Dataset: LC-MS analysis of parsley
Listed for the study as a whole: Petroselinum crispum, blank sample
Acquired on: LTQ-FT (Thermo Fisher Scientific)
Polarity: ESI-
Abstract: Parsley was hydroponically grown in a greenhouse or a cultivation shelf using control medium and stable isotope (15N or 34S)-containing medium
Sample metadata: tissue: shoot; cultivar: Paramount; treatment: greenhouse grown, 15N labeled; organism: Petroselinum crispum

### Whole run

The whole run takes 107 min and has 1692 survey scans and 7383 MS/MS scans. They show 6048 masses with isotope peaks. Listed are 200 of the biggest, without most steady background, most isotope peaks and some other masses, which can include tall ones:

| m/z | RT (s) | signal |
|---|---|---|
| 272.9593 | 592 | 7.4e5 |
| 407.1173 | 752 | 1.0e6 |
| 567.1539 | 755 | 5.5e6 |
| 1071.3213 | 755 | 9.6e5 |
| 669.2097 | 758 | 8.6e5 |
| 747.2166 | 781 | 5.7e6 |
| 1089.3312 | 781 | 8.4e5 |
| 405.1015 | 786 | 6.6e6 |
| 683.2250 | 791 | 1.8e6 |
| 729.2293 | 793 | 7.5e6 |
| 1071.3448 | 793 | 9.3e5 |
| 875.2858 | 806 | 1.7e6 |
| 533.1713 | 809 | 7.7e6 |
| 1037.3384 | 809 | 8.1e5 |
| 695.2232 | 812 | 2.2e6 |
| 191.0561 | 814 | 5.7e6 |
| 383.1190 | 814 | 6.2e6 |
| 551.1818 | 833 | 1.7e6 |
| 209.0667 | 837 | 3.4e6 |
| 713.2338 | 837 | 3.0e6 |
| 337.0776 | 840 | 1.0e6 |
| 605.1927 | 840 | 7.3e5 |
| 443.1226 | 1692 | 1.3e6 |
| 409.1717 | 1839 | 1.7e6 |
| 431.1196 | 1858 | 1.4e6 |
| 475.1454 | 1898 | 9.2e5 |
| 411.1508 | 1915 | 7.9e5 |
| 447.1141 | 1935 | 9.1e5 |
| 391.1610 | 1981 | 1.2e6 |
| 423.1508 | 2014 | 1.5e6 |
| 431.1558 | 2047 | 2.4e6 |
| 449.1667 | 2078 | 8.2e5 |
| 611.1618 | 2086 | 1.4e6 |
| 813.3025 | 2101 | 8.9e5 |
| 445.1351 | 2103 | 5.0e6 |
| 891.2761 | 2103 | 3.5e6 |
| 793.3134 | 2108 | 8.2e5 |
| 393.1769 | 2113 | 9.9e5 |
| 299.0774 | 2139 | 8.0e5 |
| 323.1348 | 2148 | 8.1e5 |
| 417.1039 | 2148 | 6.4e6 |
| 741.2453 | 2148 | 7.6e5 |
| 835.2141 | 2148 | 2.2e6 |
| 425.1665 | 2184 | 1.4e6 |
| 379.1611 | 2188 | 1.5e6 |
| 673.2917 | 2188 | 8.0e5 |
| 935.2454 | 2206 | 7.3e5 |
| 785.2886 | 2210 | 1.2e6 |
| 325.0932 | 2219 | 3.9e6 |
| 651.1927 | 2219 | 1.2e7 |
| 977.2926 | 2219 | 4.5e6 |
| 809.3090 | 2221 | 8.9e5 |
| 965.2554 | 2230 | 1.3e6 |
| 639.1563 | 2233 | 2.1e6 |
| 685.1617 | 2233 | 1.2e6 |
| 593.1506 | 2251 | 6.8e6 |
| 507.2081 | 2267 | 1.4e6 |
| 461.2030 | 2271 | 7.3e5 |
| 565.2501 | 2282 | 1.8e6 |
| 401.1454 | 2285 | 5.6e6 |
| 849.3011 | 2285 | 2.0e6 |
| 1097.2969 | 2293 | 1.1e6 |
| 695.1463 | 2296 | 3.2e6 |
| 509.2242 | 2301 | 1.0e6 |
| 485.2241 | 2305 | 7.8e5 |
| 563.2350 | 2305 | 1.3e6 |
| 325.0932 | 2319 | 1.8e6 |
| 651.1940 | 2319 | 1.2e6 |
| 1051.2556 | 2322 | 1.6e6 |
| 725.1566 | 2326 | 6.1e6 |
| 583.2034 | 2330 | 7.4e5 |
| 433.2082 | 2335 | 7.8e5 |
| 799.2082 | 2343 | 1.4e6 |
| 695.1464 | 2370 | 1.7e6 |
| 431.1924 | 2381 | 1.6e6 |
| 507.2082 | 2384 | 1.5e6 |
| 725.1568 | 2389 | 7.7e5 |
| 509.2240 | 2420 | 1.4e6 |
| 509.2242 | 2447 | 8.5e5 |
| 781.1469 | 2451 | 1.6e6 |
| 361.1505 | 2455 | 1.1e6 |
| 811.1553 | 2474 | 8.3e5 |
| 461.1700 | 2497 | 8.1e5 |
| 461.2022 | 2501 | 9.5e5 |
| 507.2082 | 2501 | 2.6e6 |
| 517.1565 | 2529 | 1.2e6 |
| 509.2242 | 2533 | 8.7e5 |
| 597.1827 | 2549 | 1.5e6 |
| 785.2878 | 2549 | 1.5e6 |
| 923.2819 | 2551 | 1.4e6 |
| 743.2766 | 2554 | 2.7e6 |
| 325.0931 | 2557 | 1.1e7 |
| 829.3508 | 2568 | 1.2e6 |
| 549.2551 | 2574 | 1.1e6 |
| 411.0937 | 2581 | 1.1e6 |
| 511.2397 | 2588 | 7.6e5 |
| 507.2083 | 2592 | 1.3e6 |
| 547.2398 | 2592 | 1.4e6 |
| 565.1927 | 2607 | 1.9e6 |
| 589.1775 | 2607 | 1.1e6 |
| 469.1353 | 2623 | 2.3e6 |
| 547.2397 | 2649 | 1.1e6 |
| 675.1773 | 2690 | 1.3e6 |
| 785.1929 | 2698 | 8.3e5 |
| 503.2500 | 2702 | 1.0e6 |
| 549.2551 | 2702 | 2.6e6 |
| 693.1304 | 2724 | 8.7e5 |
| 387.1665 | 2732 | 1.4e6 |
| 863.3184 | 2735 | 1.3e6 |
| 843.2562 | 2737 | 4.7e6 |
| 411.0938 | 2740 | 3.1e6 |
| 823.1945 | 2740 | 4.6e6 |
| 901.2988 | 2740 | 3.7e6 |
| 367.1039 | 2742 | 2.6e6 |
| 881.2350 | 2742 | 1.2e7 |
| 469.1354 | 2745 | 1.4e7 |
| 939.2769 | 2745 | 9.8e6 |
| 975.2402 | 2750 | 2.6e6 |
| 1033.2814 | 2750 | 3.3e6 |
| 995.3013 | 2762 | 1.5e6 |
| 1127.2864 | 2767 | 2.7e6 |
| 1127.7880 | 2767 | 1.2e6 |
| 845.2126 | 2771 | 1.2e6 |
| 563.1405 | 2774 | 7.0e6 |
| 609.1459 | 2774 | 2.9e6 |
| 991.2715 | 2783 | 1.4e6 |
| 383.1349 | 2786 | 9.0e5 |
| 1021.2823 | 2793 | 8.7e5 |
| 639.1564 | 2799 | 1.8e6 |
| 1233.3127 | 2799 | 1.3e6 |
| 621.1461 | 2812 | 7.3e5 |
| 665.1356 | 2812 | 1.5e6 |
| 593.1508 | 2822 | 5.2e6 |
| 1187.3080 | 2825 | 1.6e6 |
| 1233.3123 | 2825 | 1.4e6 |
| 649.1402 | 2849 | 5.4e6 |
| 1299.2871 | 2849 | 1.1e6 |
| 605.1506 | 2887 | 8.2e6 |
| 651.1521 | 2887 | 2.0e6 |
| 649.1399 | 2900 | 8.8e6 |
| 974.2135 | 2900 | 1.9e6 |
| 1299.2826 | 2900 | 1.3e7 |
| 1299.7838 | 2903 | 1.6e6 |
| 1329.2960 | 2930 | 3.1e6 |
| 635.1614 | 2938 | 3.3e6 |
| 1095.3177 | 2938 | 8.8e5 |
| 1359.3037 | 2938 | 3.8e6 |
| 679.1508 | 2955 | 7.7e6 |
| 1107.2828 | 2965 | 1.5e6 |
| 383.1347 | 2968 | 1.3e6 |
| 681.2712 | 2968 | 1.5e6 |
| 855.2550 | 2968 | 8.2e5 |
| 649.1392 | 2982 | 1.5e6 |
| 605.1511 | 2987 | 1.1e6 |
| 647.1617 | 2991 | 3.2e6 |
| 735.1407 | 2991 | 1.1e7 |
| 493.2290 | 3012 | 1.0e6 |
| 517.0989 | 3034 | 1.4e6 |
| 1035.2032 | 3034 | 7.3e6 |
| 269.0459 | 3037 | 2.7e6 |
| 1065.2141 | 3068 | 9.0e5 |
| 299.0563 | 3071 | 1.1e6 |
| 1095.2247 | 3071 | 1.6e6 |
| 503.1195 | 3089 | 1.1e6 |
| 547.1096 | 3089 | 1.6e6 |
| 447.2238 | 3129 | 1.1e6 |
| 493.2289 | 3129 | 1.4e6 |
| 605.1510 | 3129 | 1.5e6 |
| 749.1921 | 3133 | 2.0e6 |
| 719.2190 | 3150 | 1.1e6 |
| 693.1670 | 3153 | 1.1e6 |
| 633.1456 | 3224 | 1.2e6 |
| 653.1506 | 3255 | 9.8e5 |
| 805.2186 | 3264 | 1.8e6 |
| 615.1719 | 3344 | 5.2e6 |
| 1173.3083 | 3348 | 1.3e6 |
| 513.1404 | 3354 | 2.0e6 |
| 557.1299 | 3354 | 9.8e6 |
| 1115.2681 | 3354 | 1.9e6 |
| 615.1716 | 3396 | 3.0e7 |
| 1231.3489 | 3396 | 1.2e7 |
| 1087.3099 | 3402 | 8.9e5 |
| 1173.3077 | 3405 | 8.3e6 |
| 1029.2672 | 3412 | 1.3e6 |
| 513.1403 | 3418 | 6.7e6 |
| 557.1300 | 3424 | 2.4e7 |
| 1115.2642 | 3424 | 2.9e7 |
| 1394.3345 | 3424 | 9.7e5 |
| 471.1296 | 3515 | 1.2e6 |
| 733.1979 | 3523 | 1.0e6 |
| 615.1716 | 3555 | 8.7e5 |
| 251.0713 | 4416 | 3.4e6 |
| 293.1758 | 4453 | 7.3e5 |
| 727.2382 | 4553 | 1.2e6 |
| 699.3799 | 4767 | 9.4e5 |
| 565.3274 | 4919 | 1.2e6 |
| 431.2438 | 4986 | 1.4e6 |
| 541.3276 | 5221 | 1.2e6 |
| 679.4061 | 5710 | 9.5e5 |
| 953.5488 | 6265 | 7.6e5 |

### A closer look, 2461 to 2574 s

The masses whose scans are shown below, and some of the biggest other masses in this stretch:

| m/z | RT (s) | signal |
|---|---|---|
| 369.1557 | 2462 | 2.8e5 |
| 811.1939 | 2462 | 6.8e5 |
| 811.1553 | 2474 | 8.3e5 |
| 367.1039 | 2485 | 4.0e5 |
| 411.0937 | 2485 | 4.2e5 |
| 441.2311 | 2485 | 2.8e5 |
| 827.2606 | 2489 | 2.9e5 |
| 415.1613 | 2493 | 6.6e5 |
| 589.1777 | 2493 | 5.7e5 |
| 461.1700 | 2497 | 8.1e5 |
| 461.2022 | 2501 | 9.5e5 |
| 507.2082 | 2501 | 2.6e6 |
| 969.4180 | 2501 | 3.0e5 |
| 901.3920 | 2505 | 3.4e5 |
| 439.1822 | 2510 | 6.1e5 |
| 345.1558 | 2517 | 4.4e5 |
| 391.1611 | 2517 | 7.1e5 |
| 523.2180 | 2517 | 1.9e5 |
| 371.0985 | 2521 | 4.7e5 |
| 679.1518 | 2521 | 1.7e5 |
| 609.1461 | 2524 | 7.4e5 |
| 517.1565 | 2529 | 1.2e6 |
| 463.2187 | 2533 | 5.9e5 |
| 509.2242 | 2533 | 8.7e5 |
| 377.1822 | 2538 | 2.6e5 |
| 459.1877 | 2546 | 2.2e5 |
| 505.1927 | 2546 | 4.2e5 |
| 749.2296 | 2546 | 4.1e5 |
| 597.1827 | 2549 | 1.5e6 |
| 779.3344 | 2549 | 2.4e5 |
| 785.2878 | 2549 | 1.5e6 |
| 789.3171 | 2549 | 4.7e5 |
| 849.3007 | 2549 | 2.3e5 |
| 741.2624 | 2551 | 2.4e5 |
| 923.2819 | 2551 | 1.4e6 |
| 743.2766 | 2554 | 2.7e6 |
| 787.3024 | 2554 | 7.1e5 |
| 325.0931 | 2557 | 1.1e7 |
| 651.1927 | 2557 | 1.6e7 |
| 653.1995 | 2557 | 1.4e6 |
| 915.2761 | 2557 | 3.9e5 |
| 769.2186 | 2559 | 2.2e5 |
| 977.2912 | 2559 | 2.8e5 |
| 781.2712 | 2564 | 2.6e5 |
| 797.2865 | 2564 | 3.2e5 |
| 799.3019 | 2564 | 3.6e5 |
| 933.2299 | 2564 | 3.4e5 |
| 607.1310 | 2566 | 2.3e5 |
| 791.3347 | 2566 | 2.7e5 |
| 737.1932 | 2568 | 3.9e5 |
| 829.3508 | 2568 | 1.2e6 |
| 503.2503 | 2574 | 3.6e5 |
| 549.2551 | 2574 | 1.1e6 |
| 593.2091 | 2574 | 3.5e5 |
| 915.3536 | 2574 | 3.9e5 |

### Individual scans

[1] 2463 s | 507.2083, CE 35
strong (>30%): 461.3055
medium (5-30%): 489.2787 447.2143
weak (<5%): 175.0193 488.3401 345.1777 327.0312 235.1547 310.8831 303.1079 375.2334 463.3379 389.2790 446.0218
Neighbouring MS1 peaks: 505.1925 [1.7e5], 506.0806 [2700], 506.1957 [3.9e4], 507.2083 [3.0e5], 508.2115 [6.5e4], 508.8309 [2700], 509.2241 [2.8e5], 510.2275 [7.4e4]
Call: Tentative composition C22H35O13-. Another ion of the same compound would help confirm this. Some main peaks are unassigned, so the spectrum may be mixed.

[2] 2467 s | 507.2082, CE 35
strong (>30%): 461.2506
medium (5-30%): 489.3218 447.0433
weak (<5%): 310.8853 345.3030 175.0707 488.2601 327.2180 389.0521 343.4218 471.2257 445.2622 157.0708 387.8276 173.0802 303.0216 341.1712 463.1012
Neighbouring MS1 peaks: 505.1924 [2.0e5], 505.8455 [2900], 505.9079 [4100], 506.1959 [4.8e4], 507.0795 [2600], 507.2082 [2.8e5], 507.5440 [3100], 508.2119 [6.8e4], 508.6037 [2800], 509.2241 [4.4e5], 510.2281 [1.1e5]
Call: Tentative composition C22H35O13-. Another ion of the same compound would help confirm this. Some main peaks are unassigned, so the spectrum may be mixed.

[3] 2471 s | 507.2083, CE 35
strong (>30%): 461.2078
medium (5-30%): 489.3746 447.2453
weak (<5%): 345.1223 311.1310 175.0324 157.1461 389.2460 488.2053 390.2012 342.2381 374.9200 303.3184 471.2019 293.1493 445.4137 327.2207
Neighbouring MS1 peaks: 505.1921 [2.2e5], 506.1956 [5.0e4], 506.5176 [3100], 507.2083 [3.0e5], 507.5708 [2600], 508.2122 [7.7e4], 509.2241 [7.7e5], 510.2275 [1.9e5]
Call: Tentative composition C22H35O13-. Another ion of the same compound would help confirm this.

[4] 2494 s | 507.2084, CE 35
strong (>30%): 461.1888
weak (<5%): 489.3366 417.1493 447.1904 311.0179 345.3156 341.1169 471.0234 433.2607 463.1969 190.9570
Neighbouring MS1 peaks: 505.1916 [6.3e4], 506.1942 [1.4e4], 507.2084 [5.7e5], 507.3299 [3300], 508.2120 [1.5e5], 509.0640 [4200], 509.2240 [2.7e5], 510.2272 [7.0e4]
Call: Tentative composition C22H35O13-. This scan alone may not settle the call. Some main peaks are unassigned, so the spectrum may be mixed.

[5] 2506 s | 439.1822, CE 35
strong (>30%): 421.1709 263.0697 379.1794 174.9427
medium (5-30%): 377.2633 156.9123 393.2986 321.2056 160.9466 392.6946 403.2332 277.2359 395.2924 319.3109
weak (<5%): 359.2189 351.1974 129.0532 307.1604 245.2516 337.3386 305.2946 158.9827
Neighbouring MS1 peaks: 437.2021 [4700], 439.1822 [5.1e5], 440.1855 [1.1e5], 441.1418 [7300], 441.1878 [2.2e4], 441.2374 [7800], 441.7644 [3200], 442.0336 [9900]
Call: Tentative composition C18H31O12-. This scan alone may not settle the call. Some main peaks are unassigned, so the spectrum may be mixed.

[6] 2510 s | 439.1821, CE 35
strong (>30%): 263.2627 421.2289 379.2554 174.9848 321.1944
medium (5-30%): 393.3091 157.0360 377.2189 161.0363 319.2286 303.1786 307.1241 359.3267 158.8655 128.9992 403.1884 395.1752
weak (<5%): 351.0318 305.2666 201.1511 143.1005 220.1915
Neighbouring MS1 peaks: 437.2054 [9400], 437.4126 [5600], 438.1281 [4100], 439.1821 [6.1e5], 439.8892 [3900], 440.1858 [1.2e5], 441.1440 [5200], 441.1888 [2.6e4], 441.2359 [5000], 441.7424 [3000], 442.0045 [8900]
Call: Tentative composition C18H31O12-. This scan alone may not settle the call. Some main peaks are unassigned, so the spectrum may be mixed.

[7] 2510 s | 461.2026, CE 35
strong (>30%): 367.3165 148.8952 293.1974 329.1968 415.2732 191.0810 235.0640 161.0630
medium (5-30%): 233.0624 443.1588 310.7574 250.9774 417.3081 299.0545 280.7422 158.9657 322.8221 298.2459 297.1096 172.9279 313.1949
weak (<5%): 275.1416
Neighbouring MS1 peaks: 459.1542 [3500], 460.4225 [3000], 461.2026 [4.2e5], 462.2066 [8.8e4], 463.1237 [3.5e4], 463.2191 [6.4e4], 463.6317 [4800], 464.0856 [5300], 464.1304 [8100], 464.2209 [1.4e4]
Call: Tentative composition C21H33O11-. Some main peaks are unassigned, so the spectrum may be mixed.

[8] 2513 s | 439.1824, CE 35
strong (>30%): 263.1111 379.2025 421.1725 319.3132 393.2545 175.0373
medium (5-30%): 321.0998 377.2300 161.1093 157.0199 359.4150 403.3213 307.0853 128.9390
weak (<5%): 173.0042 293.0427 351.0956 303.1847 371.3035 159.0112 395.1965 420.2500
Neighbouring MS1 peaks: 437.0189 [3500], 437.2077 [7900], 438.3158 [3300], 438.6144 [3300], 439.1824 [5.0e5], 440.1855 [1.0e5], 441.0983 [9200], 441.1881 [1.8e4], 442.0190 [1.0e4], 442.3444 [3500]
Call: Tentative composition C18H31O12-. Some main peaks are unassigned, so the spectrum may be mixed.

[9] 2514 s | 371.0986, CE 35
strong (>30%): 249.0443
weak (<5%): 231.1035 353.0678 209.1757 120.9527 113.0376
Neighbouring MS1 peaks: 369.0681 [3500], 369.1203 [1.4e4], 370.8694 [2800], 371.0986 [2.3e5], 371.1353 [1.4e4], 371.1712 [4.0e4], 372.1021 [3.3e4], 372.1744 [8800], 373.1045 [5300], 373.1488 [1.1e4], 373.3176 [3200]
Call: Tentative composition C16H19O10-. Another ion of the same compound would help confirm this. Some main peaks are unassigned, so the spectrum may be mixed.

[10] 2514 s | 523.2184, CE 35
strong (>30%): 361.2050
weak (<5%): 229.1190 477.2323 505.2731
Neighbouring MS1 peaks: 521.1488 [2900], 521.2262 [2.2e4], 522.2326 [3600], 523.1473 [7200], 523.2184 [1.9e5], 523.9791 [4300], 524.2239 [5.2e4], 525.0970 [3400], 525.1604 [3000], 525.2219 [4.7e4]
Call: Tentative composition C26H35O11-. This scan alone may not settle the call.

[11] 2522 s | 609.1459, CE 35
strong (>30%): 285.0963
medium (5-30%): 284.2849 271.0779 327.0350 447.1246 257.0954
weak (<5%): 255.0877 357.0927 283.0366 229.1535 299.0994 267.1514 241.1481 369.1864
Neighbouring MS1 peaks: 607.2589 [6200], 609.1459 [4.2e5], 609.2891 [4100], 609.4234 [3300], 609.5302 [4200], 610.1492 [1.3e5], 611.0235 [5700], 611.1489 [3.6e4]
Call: Tentative composition C27H29O16-. This scan alone may not settle the call.

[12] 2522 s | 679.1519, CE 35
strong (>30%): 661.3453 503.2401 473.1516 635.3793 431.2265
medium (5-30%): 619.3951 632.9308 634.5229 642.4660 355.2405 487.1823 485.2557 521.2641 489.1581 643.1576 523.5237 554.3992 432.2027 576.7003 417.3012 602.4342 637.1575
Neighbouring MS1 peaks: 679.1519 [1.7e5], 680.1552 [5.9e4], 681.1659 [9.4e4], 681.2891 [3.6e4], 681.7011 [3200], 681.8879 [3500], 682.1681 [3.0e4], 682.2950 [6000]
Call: Tentative composition C30H31O18-. This scan alone may not settle the call. Some main peaks are unassigned, so the spectrum may be mixed.

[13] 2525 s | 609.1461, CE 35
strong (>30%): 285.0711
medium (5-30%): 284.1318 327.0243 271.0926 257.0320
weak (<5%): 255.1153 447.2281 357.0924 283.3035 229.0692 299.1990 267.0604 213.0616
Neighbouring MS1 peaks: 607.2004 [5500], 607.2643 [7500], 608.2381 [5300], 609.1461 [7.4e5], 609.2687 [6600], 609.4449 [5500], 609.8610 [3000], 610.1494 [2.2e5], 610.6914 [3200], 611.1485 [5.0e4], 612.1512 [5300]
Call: The ion is C27H29O16-. This scan alone may not settle the call.

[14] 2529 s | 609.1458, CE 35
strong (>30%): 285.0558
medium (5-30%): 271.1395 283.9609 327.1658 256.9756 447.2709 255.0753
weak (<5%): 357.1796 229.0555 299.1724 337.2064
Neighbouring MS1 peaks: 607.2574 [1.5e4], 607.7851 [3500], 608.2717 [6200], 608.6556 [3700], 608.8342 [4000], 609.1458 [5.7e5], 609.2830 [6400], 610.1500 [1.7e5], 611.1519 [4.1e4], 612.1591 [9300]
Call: The ion is C27H29O16-.
Structure candidates for C27H30O16 [M-H]-, most likely first: Cyanidin-3,5-di-O-glucoside, [O-]c1cc(-c2[o+]c3cc(O)cc(OC4OC(CO)C(O)C(O)C4O)c3cc2OC2OC(CO)C(O)C(O)C2O)ccc1O, p=13%; RUTIN, CC1OC(OCC2OC(Oc3c(-c4ccc(O)c(O)c4)oc4cc(O)cc(O)c4c3=O)C(O)C(O)C2O)C(O)C(O)C1O, p=4%; other, p=83%

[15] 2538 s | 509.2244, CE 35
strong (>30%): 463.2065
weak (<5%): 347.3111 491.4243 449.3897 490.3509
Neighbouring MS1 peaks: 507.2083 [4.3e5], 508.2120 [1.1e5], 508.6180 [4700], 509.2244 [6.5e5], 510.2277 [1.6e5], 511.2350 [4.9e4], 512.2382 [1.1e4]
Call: Candidate ion formulas, none certain: C35H29N2O2- 0.17.

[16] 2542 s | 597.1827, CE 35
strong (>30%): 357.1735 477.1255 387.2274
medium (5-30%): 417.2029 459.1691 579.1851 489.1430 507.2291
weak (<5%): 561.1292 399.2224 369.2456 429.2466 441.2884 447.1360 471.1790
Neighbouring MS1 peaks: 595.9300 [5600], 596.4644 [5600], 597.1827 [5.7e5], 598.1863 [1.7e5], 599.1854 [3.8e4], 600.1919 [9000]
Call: Tentative composition C27H33O15-. This scan alone may not settle the call.

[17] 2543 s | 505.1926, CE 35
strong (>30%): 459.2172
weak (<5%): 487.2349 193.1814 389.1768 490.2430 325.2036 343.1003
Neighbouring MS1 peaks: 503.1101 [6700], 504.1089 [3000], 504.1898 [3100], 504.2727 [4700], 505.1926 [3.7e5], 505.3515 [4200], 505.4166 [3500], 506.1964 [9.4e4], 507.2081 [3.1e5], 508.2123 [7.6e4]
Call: Tentative composition C22H33O13-. This scan alone may not settle the call. Some main peaks are unassigned, so the spectrum may be mixed.

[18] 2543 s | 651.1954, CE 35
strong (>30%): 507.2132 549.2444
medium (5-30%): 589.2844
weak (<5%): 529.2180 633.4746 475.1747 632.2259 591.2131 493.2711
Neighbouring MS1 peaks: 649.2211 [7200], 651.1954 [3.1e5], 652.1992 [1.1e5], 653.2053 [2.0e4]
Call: Tentative composition C30H35O16-. This scan alone may not settle the call. Some main peaks are unassigned, so the spectrum may be mixed.

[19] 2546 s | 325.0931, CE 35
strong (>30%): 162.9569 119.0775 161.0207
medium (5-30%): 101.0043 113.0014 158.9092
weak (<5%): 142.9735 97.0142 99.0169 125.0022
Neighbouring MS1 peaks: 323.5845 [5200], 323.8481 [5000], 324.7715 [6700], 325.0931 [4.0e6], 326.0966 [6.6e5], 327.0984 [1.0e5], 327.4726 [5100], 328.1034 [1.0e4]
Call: Tentative composition C15H17O8-. Another ion of the same compound would help confirm this. Some main peaks are unassigned, so the spectrum may be mixed.

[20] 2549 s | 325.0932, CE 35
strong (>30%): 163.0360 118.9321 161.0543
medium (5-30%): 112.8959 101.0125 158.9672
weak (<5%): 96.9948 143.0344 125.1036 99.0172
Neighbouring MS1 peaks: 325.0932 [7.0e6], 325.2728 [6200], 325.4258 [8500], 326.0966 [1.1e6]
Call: Tentative composition C15H17O8-. Another ion of the same compound would help confirm this. Some main peaks are unassigned, so the spectrum may be mixed.

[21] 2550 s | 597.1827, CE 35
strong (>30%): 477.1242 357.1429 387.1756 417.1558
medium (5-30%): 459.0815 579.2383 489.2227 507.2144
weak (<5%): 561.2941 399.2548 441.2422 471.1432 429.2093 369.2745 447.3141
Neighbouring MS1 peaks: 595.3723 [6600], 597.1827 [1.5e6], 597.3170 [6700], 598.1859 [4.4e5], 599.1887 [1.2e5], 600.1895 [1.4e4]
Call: Tentative composition C27H33O15-. This scan alone may not settle the call.

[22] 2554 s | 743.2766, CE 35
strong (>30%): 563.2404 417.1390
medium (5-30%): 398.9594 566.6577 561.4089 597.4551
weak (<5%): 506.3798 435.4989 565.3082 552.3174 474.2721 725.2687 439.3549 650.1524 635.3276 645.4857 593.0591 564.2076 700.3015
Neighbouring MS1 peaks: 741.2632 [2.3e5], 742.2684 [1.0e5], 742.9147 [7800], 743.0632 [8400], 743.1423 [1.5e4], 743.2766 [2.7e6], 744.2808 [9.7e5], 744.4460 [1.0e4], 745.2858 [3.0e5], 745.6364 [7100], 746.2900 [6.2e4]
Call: Tentative composition C34H47O18-. This scan alone may not settle the call. Some main peaks are unassigned, so the spectrum may be mixed.

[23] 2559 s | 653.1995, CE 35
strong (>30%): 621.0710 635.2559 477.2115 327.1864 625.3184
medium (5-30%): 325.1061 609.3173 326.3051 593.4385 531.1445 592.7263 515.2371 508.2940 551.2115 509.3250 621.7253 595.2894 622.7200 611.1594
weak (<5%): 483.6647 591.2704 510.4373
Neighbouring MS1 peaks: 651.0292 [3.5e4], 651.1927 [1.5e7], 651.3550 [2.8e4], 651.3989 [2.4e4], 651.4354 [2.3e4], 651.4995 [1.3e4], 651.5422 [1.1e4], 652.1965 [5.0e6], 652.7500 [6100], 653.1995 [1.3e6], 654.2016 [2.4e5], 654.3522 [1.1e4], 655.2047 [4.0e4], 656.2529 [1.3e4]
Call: Tentative composition C30H35O16-. What was isolated is the M+2 isotope of that ion.

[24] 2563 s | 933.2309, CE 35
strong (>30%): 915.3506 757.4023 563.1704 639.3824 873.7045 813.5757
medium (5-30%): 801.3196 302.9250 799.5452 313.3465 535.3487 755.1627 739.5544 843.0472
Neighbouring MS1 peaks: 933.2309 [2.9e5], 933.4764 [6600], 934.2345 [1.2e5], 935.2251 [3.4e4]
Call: Likely formula C42H46O24 ([M-H]-, ion C42H45O24-). Some main peaks are unassigned, so the spectrum may be mixed.

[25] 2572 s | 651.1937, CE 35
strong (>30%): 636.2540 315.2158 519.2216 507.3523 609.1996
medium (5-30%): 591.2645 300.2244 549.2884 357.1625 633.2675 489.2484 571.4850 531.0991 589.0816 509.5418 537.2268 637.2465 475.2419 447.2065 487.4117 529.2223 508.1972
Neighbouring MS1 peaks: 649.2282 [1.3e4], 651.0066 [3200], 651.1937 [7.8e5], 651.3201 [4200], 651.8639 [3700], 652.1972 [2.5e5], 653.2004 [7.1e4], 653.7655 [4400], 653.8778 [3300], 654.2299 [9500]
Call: Tentative composition C30H35O16-. This scan alone may not settle the call. Some main peaks are unassigned, so the spectrum may be mixed.

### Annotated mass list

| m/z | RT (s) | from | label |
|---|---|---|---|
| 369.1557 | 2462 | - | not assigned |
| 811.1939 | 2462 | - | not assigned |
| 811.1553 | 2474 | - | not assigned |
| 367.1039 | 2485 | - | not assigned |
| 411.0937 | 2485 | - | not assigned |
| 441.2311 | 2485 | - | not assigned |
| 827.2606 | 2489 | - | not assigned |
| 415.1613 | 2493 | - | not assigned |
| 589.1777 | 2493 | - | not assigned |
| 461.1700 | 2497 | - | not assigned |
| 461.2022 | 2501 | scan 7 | tentatively C21H33O11- (the spectrum may be mixed) |
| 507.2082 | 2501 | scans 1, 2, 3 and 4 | tentatively C22H35O13- (the spectrum may be mixed) |
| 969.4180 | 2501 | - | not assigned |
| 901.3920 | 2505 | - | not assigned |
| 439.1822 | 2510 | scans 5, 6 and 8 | tentatively C18H31O12- (the spectrum may be mixed) |
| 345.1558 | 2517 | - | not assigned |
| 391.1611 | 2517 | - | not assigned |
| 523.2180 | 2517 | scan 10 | tentatively C26H35O11- |
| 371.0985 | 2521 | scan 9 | tentatively C16H19O10- (the spectrum may be mixed) |
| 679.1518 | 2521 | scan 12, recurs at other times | tentatively C30H31O18- (the spectrum may be mixed) (perhaps background, or a peak's tail) |
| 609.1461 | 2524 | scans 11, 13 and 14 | tentatively C27H29O16- |
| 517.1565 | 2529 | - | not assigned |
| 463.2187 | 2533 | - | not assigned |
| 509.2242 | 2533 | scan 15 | not assigned |
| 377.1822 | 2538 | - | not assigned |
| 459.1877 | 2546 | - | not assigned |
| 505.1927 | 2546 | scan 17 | tentatively C22H33O13- (the spectrum may be mixed) |
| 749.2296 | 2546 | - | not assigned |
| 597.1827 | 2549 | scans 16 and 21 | tentatively C27H33O15- |
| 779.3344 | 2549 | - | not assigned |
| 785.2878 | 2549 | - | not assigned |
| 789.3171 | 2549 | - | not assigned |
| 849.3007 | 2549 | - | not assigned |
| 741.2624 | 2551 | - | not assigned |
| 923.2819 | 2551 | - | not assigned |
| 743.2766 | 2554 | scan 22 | tentatively C34H47O18- (the spectrum may be mixed) |
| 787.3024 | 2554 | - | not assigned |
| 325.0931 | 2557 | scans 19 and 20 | tentatively C15H17O8- (the spectrum may be mixed) |
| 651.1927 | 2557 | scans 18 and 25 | tentatively C30H35O16- (the spectrum may be mixed) |
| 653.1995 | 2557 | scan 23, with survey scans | probably an isotope peak of 651.1927 |
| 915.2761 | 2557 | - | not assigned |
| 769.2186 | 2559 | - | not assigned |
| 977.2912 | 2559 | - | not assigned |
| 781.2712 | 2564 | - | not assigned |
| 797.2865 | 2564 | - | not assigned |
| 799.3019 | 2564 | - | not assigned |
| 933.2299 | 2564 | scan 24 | probably C42H46O24 [M-H]- (the spectrum may be mixed) |
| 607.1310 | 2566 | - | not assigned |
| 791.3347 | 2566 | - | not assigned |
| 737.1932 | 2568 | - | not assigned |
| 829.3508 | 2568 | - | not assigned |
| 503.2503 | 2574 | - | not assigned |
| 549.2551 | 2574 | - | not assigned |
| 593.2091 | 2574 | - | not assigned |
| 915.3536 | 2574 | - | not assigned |